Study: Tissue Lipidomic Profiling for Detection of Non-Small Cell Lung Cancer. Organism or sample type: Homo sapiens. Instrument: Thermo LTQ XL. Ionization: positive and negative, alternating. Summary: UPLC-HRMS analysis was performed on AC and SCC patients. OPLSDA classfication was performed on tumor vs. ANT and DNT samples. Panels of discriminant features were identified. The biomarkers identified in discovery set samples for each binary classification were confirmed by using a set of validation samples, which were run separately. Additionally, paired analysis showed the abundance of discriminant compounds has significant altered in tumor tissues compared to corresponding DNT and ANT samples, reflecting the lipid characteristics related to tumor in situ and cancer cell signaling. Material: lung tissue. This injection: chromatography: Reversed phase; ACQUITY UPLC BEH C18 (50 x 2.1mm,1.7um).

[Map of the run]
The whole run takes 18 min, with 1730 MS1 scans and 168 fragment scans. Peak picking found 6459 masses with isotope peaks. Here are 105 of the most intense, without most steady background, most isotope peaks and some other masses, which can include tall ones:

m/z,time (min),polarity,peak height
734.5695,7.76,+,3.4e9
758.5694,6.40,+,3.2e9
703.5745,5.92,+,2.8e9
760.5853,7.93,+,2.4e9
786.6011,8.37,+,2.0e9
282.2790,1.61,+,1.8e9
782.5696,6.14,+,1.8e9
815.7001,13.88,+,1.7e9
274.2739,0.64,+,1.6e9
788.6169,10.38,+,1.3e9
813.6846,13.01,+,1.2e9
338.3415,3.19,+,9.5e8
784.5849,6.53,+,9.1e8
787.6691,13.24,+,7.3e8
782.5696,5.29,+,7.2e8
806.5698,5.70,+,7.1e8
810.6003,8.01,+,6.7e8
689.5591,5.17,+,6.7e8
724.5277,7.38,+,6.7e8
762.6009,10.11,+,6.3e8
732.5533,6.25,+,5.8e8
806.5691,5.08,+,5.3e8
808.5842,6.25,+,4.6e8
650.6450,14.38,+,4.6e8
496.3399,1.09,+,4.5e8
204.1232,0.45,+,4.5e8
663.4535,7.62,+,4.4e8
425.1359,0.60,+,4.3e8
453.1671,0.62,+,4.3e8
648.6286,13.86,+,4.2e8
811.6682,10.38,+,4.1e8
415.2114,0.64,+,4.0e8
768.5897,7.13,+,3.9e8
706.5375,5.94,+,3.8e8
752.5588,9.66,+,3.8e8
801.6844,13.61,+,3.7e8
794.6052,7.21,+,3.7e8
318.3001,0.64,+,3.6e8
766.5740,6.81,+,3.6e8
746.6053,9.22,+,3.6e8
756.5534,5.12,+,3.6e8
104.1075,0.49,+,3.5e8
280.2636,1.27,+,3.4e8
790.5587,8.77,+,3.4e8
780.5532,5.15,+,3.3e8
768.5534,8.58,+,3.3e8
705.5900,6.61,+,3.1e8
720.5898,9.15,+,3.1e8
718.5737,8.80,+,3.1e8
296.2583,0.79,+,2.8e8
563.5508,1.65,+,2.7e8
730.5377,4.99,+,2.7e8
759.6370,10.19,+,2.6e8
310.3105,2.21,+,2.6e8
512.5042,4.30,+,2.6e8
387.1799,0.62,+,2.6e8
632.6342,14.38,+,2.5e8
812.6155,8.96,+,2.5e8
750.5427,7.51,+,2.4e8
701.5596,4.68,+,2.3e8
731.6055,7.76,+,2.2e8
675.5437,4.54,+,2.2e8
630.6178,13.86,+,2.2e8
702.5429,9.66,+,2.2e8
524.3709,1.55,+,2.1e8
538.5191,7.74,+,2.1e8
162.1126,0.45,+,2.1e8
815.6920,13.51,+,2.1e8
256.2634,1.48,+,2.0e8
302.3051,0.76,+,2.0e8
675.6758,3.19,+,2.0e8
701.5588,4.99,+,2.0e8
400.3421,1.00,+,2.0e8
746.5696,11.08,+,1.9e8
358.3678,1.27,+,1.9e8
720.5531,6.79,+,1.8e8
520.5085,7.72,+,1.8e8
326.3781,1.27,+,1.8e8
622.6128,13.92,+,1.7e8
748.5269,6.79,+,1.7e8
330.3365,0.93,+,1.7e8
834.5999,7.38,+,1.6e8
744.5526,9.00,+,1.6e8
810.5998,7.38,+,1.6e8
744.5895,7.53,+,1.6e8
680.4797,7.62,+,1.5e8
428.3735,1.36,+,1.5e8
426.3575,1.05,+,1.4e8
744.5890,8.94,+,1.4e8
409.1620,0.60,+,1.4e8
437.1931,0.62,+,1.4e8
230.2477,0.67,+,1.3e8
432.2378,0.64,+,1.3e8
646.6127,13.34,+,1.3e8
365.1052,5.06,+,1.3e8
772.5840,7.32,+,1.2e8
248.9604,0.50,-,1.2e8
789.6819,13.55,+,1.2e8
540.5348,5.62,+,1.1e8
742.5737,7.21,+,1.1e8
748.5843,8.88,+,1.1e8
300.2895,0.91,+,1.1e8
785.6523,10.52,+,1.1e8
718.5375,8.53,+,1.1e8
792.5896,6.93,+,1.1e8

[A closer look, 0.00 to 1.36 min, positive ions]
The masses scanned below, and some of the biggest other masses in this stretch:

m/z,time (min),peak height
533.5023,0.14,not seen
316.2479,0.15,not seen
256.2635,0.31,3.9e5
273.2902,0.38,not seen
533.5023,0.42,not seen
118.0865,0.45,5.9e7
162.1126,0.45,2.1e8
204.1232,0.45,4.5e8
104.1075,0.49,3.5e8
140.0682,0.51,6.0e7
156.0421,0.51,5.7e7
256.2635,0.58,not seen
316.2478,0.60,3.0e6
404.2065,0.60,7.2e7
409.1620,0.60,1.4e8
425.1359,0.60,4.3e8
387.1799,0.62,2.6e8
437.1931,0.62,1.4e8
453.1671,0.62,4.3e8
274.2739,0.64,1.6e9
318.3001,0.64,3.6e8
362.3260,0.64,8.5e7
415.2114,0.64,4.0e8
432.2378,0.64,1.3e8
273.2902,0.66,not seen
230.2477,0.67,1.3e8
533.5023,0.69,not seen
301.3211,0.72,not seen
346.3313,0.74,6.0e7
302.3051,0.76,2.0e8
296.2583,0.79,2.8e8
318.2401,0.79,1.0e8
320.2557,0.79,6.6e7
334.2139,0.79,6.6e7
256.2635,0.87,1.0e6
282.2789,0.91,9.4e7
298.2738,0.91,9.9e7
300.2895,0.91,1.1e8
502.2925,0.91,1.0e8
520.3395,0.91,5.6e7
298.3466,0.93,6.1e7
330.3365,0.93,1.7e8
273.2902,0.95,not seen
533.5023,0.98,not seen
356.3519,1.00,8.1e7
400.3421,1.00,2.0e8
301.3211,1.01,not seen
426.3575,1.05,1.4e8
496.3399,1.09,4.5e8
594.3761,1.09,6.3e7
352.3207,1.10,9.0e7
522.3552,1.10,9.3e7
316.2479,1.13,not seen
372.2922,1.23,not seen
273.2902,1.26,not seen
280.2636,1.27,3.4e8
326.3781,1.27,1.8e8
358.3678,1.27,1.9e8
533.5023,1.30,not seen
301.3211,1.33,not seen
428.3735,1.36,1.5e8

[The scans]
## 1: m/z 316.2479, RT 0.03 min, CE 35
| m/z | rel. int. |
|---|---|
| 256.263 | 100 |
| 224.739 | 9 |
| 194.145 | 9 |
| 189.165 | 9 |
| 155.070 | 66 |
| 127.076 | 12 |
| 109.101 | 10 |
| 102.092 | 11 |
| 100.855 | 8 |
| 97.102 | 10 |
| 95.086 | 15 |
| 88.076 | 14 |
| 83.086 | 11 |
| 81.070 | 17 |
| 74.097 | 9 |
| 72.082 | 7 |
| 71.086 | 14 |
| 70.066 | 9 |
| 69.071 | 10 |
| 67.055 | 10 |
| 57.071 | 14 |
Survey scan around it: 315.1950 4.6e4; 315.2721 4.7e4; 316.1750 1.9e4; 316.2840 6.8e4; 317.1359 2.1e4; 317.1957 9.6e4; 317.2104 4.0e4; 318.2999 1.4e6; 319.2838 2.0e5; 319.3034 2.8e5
Ion formula C17H34NO4+; adduct and structure open.
Fragment ions: 57.071 C4H9+ | 67.055 C5H7+ | 69.071 C5H9+ | 71.086 C5H11+ | 81.070 C6H9+ | 83.086 C6H11+ | 95.086 C7H11+ | 97.102 C7H13+ | 109.101 C8H13+ | 127.076 C7H11O2+ | 155.070 C8H11O3+

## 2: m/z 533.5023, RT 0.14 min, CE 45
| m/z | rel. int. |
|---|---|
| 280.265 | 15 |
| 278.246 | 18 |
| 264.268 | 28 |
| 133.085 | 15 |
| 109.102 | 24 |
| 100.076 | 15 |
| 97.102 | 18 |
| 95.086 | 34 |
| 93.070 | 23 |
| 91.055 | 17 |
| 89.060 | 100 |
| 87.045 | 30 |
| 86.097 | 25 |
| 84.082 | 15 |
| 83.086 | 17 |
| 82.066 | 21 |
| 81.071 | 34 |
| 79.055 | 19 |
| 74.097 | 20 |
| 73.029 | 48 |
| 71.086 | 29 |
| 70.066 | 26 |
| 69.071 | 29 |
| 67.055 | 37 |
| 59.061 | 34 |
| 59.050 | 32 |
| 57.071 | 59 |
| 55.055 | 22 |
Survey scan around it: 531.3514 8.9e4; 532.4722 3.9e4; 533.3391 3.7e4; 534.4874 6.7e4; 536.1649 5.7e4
By mass alone: 109.102 C8H13+, 100.076 C5H10NO+, 97.102 C7H13+, 95.086 C7H11+, 93.070 C7H9+, 91.055 C7H7+, 89.060 C4H9O2+, 86.097 C5H12N+, 82.066 C5H8N+, 79.055 C6H7+, 74.097 C4H12N+. Possible markers: 91.055 (benzyl or tropylium), 89.060 (polyethylene glycol unit), 86.097 (leucine or isoleucine immonium).

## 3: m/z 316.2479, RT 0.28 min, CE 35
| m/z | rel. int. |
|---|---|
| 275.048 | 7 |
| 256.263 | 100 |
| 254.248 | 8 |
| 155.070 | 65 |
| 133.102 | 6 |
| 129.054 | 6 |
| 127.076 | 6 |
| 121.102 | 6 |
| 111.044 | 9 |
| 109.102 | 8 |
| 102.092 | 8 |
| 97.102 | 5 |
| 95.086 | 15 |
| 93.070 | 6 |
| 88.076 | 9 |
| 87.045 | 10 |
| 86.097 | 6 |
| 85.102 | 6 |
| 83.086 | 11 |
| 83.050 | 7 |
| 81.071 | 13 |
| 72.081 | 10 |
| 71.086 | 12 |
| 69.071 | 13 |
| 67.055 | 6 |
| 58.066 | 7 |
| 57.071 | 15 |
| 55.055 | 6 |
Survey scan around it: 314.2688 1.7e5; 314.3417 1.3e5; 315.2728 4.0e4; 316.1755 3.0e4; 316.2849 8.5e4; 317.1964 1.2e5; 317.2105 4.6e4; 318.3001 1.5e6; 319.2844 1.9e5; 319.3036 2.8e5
Ion formula C17H34NO4+; adduct and structure open.
Fragment ions: 67.055 C5H7+ | 71.086 C5H11+ | 81.071 C6H9+ | 83.050 C5H7O+ | 83.086 C6H11+ | 85.102 C6H13+ | 87.045 C4H7O2+ | 93.070 C7H9+ | 95.086 C7H11+ | 97.102 C7H13+ | 109.102 C8H13+ | 111.044 C6H7O2+ | 121.102 C9H13+ | 127.076 C7H11O2+ | 129.054 C6H9O3+ | 133.102 C10H13+ | 155.070 C8H11O3+ | 254.248 C16H32NO+

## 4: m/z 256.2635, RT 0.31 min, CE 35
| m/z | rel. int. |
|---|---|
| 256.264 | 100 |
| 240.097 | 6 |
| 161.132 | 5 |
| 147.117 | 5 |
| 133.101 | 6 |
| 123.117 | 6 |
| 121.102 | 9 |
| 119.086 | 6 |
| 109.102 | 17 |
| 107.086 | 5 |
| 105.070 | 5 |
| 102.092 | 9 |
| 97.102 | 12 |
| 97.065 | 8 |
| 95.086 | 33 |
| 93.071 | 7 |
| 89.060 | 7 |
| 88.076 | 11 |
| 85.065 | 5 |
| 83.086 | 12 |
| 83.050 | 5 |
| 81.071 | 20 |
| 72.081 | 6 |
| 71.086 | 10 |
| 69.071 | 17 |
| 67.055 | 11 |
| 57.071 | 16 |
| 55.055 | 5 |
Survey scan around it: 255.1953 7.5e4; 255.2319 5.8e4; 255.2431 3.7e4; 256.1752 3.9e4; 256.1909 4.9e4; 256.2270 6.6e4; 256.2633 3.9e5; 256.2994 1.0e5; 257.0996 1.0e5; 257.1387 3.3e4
C16H34NO+; most likely C16H33NO as [M+H]+. No structure assigned.
Fragment ions: 55.055 C4H7+ | 67.055 C5H7+ | 69.071 C5H9+ | 72.081 C4H10N+ | 81.071 C6H9+ | 83.050 C5H7O+ | 83.086 C6H11+ | 85.065 C5H9O+ | 88.076 C4H10NO+ | 93.071 C7H9+ | 95.086 C7H11+ | 97.065 C6H9O+ | 97.102 C7H13+ | 102.092 C5H12NO+ | 107.086 C8H11+ | 109.102 C8H13+ | 121.102 C9H13+ | 123.117 C9H15+ | 256.264 C16H34NO+ (precursor)

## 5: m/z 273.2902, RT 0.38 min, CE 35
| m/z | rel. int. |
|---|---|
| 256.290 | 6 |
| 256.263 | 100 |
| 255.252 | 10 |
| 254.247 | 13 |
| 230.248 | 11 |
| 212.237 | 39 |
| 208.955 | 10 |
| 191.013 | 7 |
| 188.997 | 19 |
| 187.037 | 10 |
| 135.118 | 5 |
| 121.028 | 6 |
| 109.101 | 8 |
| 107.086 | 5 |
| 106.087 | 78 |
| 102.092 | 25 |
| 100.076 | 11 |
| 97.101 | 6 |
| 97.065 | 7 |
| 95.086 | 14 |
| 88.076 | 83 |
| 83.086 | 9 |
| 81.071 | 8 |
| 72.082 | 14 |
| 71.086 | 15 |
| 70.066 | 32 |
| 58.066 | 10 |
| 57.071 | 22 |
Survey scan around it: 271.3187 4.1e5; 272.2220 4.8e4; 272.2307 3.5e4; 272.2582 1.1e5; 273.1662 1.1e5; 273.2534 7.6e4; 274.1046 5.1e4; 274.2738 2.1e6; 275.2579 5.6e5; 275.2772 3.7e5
Ion formula C16H37N2O+; adduct and structure open.
Candidates for C16H36N2O [M+H]+, with the chance of each: 2-[2-aminoethyl(dodecyl)amino]ethanol, CCCCCCCCCCCCN(CCN)CCO 10% | other 90%
Fragment ions: 58.066 C3H8N+ | 70.066 C4H8N+ | 71.086 C5H11+ | 72.082 C4H10N+ | 81.071 C6H9+ | 83.086 C6H11+ | 88.076 C4H10NO+ | 95.086 C7H11+ | 97.065 C6H9O+ | 97.101 C7H13+ | 100.076 C5H10NO+ | 102.092 C5H12NO+ | 107.086 C8H11+ | 109.101 C8H13+ | 135.118 C10H15+ | 212.237 C14H30N+ | 230.248 C14H32NO+ | 256.263 C16H34NO+

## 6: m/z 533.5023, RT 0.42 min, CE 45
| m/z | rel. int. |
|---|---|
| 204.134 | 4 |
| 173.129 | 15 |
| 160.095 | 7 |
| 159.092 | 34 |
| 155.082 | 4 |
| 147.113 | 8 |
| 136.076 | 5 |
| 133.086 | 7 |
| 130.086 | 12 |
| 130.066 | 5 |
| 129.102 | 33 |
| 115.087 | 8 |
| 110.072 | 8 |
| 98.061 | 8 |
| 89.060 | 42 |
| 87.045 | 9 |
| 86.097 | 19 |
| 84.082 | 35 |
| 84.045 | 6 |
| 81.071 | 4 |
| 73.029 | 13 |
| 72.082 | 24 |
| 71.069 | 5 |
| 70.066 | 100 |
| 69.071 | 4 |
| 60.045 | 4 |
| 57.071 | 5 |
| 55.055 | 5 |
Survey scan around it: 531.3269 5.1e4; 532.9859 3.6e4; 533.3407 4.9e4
By mass alone: 173.129 C8H17N2O2+, 159.092 C10H11N2+, 136.076 C8H10NO+, 133.086 C6H13O3+, 130.086 C6H12NO2+, 129.102 C6H13N2O+, 115.087 C5H11N2O+, 98.061 C5H8NO+. Possible markers: 159.092 (tryptophan immonium).

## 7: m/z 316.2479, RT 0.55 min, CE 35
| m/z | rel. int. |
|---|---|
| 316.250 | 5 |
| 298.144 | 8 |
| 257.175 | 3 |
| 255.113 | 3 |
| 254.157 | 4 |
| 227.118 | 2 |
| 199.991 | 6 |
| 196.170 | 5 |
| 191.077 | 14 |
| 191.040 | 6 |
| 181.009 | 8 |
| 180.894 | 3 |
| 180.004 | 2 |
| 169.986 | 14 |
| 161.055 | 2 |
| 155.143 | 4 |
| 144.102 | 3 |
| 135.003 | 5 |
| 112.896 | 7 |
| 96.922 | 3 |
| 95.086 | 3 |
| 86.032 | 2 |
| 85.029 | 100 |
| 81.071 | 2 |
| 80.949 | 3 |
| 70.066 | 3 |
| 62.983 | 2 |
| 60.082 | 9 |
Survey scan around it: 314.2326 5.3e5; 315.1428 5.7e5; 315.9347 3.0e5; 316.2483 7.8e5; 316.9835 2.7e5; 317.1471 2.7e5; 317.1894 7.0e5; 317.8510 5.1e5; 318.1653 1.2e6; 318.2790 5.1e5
acylcarnitine; CAR 10:0; C17H33NO4; [M+H]+.
Fragment ions: 85.029 C4H5O2+ | 196.170 C12H22NO+ | 316.250 C17H34NO4+ (precursor)

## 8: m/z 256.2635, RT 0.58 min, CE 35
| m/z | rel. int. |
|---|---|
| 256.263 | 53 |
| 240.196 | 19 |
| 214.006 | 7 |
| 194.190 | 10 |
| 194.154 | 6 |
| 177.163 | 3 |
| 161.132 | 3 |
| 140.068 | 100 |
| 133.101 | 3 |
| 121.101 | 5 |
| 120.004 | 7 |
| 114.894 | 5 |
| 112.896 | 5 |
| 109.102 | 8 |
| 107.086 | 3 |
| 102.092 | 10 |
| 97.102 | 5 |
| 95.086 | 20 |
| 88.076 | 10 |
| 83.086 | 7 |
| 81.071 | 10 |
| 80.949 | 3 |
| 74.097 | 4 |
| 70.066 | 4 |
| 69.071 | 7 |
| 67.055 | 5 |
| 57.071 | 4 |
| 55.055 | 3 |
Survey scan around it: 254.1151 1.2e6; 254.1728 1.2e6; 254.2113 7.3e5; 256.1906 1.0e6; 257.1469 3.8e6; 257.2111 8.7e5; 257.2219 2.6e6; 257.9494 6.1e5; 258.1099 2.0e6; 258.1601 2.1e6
Tentative composition C16H34NO+. Possibly formed in the source. Much of the strong signal is not assigned to this ion.

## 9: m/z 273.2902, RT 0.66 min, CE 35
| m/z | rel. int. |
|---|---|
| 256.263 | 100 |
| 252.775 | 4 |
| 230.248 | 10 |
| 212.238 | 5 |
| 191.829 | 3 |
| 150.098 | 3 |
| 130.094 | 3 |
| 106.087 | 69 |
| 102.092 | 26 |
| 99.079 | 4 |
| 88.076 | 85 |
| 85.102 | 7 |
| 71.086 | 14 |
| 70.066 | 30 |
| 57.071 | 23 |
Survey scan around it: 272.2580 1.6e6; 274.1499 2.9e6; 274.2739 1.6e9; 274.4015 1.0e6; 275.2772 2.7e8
Ion formula C16H37N2O+; adduct and structure open.
Candidates for C16H36N2O [M+H]+, with the chance of each: 2-[2-aminoethyl(dodecyl)amino]ethanol, CCCCCCCCCCCCN(CCN)CCO 10% | other 90%
Fragment ions: 70.066 C4H8N+ | 71.086 C5H11+ | 85.102 C6H13+ | 88.076 C4H10NO+ | 102.092 C5H12NO+ | 212.238 C14H30N+ | 230.248 C14H32NO+ | 256.263 C16H34NO+

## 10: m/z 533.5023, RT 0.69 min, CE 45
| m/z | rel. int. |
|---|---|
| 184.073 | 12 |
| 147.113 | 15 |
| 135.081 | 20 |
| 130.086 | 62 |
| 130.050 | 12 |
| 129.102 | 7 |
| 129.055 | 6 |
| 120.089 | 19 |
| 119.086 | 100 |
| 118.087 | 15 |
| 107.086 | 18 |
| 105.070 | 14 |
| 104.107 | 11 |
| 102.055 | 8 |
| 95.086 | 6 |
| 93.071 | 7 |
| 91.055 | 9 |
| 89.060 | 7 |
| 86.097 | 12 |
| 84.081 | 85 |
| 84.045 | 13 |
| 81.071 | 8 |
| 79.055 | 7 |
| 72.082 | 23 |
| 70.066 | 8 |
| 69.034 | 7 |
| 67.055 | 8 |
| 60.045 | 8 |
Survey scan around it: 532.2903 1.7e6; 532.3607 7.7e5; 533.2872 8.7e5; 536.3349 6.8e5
By mass alone: 147.113 C6H15N2O2+, 135.081 C9H11O+, 130.086 C6H12NO2+, 130.050 C5H8NO3+, 129.102 C6H13N2O+, 129.055 C6H9O3+, 119.086 C9H11+, 118.087 C5H12NO2+, 107.086 C8H11+, 105.070 C8H9+, 104.107 C5H14NO+, 102.055 C4H8NO2+, 95.086 C7H11+, 93.071 C7H9+, 91.055 C7H7+, 89.060 C4H9O2+.

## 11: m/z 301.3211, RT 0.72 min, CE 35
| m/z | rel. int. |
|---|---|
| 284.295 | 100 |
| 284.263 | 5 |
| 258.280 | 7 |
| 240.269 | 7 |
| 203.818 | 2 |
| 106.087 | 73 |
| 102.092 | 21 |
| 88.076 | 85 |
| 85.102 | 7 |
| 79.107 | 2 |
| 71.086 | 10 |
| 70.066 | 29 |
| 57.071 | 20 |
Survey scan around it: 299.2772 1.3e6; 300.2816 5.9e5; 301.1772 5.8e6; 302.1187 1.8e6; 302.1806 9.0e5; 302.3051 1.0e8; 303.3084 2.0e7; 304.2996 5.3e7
C18H41N2O+; most likely C18H40N2O as [M+H]+. No structure assigned. Likely class: Organonitrogen compounds.
Fragment ions: 70.066 C4H8N+ | 71.086 C5H11+ | 85.102 C6H13+ | 88.076 C4H10NO+ | 102.092 C5H12NO+ | 240.269 C16H34N+ | 258.280 C16H36NO+ | 284.295 C18H38NO+

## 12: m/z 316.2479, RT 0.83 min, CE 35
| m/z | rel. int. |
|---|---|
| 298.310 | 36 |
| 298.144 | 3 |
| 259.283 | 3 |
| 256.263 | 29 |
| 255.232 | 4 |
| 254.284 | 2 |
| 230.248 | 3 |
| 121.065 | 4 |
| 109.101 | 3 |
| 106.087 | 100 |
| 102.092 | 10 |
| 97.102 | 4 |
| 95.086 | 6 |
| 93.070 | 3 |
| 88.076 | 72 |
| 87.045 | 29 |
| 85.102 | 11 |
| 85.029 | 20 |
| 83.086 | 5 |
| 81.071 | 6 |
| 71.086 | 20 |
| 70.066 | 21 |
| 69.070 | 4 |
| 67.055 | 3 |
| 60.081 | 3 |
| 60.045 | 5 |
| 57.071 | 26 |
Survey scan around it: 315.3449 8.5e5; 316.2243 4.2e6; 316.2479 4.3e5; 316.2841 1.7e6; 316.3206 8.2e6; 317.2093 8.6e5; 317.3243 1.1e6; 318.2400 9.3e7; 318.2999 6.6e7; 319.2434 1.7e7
Ion formula C17H34NO4+; adduct and structure open.
Fragment ions: 60.045 C2H6NO+ | 70.066 C4H8N+ | 71.086 C5H11+ | 81.071 C6H9+ | 83.086 C6H11+ | 85.029 C4H5O2+ | 85.102 C6H13+ | 87.045 C4H7O2+ | 88.076 C4H10NO+ | 95.086 C7H11+ | 102.092 C5H12NO+ | 106.087 C4H12NO2+ | 121.065 C8H9O+

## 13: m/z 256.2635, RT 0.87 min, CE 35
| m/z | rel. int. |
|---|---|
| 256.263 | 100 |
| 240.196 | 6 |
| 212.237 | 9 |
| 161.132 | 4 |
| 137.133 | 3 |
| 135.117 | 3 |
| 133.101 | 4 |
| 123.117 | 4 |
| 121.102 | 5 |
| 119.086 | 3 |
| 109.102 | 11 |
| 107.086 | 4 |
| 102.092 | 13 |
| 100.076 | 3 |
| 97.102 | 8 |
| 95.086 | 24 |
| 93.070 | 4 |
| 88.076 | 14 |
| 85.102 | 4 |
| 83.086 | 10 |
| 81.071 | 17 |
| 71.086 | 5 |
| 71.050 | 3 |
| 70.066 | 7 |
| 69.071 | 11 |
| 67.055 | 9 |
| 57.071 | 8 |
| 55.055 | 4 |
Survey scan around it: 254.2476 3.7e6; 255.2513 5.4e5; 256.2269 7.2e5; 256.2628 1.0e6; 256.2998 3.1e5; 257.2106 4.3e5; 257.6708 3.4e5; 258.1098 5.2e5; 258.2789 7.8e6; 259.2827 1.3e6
Ion formula C16H34NO+; adduct and structure open.
Fragment ions: 55.055 C4H7+ | 67.055 C5H7+ | 69.071 C5H9+ | 70.066 C4H8N+ | 71.050 C4H7O+ | 81.071 C6H9+ | 83.086 C6H11+ | 85.102 C6H13+ | 88.076 C4H10NO+ | 93.070 C7H9+ | 95.086 C7H11+ | 97.102 C7H13+ | 100.076 C5H10NO+ | 102.092 C5H12NO+ | 107.086 C8H11+ | 109.102 C8H13+ | 121.102 C9H13+ | 123.117 C9H15+ | 135.117 C10H15+ | 137.133 C10H17+ | 212.237 C14H30N+ | 256.263 C16H34NO+ (precursor)

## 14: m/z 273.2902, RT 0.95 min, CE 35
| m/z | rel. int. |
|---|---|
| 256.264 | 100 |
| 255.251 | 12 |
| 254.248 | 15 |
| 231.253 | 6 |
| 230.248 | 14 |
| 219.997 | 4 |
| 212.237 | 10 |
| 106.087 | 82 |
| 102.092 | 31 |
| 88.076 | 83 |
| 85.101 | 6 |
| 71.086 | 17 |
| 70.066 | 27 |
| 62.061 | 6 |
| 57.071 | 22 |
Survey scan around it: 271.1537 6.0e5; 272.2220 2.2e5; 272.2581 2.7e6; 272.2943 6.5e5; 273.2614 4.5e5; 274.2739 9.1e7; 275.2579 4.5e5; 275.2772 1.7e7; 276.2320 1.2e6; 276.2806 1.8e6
Ion formula C16H37N2O+; adduct and structure open.
Candidates for C16H36N2O [M+H]+, with the chance of each: 2-[2-aminoethyl(dodecyl)amino]ethanol, CCCCCCCCCCCCN(CCN)CCO 10% | other 90%
Fragment ions: 62.061 C2H8NO+ | 70.066 C4H8N+ | 71.086 C5H11+ | 85.101 C6H13+ | 88.076 C4H10NO+ | 102.092 C5H12NO+ | 212.237 C14H30N+ | 230.248 C14H32NO+ | 256.264 C16H34NO+

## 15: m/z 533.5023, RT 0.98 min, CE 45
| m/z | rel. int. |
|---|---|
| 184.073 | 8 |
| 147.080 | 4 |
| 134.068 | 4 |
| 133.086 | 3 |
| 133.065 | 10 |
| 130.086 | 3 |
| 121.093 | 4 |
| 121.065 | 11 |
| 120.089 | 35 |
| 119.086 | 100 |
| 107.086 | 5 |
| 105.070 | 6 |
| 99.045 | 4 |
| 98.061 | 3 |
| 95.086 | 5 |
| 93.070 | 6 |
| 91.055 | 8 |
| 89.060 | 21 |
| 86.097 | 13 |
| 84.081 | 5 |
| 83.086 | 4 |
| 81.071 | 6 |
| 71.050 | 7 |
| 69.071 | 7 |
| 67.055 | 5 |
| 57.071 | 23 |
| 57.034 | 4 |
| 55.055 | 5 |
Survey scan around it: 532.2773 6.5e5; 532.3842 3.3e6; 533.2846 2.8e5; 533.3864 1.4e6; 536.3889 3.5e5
By mass alone: 121.065 C8H9O+, 119.086 C9H11+, 105.070 C8H9+, 95.086 C7H11+, 93.070 C7H9+, 91.055 C7H7+, 89.060 C4H9O2+. Possible markers: 89.060 (polyethylene glycol unit). Candidate ion formulas, none certain: C34H65N2O2+ 0.47.

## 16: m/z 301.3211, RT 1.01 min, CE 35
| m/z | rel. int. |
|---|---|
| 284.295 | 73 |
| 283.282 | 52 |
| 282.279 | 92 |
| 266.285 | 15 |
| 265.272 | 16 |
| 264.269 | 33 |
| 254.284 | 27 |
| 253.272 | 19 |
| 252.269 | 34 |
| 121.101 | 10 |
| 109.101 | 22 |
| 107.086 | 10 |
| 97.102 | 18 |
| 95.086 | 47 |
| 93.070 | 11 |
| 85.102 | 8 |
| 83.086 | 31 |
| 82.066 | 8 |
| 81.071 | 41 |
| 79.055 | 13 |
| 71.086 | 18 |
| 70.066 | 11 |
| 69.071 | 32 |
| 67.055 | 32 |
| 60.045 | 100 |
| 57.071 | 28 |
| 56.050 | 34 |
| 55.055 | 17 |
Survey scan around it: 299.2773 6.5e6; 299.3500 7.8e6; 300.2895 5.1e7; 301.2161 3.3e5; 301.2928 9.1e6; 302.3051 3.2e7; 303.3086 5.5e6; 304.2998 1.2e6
Neutral losses: NH3 to 284.295, H2O + NH3 to 266.285. By mass alone: 97.102 C7H13+, 93.070 C7H9+, 85.102 C6H13+, 82.066 C5H8N+, 70.066 C4H8N+.

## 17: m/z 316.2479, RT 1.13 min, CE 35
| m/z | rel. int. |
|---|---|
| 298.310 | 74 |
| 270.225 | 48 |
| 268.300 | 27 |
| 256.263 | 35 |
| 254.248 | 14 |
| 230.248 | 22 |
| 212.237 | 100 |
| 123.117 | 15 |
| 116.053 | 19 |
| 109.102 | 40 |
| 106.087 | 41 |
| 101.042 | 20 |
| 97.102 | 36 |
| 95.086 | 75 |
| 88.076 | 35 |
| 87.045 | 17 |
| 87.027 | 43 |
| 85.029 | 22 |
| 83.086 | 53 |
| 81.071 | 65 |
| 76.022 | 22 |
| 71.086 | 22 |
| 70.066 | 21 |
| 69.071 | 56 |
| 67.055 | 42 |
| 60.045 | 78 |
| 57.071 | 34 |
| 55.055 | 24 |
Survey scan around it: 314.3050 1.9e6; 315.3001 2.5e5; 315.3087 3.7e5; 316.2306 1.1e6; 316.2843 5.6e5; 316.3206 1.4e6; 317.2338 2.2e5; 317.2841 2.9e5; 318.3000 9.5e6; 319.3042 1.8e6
Tentative composition C17H34NO4+.
Fragment ions: 67.055 C5H7+ | 69.071 C5H9+ | 71.086 C5H11+ | 81.071 C6H9+ | 83.086 C6H11+ | 85.029 C4H5O2+ | 87.045 C4H7O2+ | 95.086 C7H11+ | 97.102 C7H13+ | 109.102 C8H13+ | 123.117 C9H15+ | 212.237 C14H30N+ | 230.248 C14H32NO+ | 254.248 C16H32NO+

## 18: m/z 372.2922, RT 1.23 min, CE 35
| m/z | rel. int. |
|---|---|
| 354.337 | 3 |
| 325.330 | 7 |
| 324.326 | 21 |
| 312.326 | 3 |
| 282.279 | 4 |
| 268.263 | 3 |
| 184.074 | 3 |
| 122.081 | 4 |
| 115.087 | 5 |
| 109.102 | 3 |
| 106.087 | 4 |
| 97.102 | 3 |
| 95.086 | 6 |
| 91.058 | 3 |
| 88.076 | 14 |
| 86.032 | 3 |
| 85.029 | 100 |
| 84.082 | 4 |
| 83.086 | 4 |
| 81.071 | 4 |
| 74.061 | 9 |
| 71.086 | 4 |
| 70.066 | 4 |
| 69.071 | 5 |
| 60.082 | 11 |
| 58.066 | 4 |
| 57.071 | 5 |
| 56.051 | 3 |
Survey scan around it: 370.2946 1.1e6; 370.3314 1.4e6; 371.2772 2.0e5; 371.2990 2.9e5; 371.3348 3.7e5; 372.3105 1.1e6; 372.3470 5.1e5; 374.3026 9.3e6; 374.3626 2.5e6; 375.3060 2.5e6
By mass alone: 115.087 C5H11N2O+, 95.086 C7H11+.

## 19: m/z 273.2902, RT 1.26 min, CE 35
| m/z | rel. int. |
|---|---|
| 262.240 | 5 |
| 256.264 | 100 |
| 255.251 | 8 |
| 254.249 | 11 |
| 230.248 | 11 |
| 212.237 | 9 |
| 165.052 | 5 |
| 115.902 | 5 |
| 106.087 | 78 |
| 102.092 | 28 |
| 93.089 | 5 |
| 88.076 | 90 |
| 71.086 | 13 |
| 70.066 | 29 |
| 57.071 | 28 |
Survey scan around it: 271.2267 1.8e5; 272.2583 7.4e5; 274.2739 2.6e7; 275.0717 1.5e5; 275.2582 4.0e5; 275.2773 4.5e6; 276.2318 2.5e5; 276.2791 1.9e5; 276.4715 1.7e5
Ion formula C16H37N2O+; adduct and structure open.
Candidates for C16H36N2O [M+H]+, with the chance of each: 2-[2-aminoethyl(dodecyl)amino]ethanol, CCCCCCCCCCCCN(CCN)CCO 10% | other 90%
Fragment ions: 70.066 C4H8N+ | 71.086 C5H11+ | 88.076 C4H10NO+ | 102.092 C5H12NO+ | 212.237 C14H30N+ | 230.248 C14H32NO+ | 256.264 C16H34NO+

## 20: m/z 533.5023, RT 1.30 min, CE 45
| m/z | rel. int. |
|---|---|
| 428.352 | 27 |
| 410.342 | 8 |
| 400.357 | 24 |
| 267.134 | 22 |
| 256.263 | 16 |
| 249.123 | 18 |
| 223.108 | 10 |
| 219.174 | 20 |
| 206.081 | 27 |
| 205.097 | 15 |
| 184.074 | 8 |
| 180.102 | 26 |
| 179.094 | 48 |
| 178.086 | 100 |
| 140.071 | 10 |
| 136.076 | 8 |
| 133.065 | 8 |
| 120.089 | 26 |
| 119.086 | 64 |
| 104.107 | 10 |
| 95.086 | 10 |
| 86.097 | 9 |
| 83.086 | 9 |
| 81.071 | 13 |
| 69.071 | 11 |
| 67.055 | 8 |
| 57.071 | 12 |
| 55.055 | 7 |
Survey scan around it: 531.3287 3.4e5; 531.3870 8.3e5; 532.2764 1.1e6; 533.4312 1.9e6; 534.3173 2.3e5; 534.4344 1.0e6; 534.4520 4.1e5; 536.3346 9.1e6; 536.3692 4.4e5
By mass alone: 140.071 C7H10NO2+, 136.076 C8H10NO+, 119.086 C9H11+, 104.107 C5H14NO+, 95.086 C7H11+, 86.097 C5H12N+. Candidate ion formulas, none certain: C34H65N2O2+ 0.11.

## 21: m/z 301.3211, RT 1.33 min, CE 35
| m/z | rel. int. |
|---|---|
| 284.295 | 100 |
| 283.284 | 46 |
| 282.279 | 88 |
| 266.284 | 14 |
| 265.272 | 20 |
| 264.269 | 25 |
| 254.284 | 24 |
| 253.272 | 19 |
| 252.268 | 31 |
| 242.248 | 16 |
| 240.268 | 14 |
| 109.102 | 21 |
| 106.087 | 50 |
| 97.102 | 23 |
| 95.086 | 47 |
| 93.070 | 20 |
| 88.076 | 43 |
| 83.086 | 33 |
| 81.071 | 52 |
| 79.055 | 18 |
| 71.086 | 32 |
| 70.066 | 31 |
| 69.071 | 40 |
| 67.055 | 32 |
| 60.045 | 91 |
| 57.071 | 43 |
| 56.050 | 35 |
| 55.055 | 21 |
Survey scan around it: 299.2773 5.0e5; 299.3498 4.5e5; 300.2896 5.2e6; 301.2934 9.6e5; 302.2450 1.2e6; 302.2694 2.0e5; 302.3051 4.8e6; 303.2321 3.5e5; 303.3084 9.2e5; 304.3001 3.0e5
Neutral losses: NH3 to 284.295, H2O + NH3 to 266.284, C3H9N to 242.248. By mass alone: 95.086 C7H11+, 93.070 C7H9+.

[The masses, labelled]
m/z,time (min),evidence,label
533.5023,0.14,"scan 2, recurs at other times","no label (perhaps background, or a peak's tail)"
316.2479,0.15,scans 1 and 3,"C17H34NO4+ (not in the survey scan, so doubtful)"
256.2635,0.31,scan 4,probably C16H33NO [M+H]+
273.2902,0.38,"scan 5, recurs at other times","C16H37N2O+ (not in the survey scan, so doubtful) (perhaps background, or a peak's tail)"
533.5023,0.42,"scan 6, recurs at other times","no label (perhaps background, or a peak's tail)"
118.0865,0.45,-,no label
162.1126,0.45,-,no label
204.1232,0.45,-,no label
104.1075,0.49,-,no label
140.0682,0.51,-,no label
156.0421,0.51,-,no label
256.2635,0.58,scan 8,"tentatively C16H34NO+ (the spectrum may be mixed) (not in the survey scan, so doubtful)"
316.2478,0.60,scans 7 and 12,"CAR 10:0, C17H33NO4 [M+H]+"
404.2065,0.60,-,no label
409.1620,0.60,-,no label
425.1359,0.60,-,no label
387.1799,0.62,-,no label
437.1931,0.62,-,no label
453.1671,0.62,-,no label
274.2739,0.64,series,"probably a PEG-type polymer or detergent, one of a series with steps of C2H4O"
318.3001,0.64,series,"probably a PEG-type polymer or detergent, one of a series with steps of C2H4O"
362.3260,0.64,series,"probably a PEG-type polymer or detergent, one of a series with steps of C2H4O"
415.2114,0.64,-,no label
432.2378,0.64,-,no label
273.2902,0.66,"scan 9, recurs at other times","C16H37N2O+ (not in the survey scan, so doubtful) (perhaps background, or a peak's tail)"
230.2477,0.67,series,"probably a PEG-type polymer or detergent, one of a series with steps of C2H4O"
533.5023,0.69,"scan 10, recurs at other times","no label (perhaps background, or a peak's tail)"
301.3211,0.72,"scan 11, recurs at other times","probably C18H40N2O [M+H]+ (not in the survey scan, so doubtful) (perhaps background, or a peak's tail)"
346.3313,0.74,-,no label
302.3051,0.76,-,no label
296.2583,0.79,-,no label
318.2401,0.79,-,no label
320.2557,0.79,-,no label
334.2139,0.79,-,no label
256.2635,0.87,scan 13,C16H34NO+
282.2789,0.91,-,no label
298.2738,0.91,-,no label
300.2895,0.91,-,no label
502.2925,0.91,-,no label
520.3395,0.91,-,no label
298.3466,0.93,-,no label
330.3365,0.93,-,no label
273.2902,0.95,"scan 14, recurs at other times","C16H37N2O+ (not in the survey scan, so doubtful) (perhaps background, or a peak's tail)"
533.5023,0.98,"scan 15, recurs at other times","no label (perhaps background, or a peak's tail)"
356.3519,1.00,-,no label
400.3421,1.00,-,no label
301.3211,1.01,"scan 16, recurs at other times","no label (perhaps background, or a peak's tail)"
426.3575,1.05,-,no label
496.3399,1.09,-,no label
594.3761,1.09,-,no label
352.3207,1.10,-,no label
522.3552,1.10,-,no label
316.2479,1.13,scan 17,"tentatively C17H34NO4+ (not in the survey scan, so doubtful)"
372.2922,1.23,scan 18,no label
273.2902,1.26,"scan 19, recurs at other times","C16H37N2O+ (not in the survey scan, so doubtful) (perhaps background, or a peak's tail)"
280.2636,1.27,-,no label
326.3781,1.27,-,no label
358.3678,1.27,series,"probably a PEG-type polymer or detergent, one of a series with steps of C2H4O"
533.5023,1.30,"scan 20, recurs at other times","no label (perhaps background, or a peak's tail)"
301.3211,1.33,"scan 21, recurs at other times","no label (perhaps background, or a peak's tail)"
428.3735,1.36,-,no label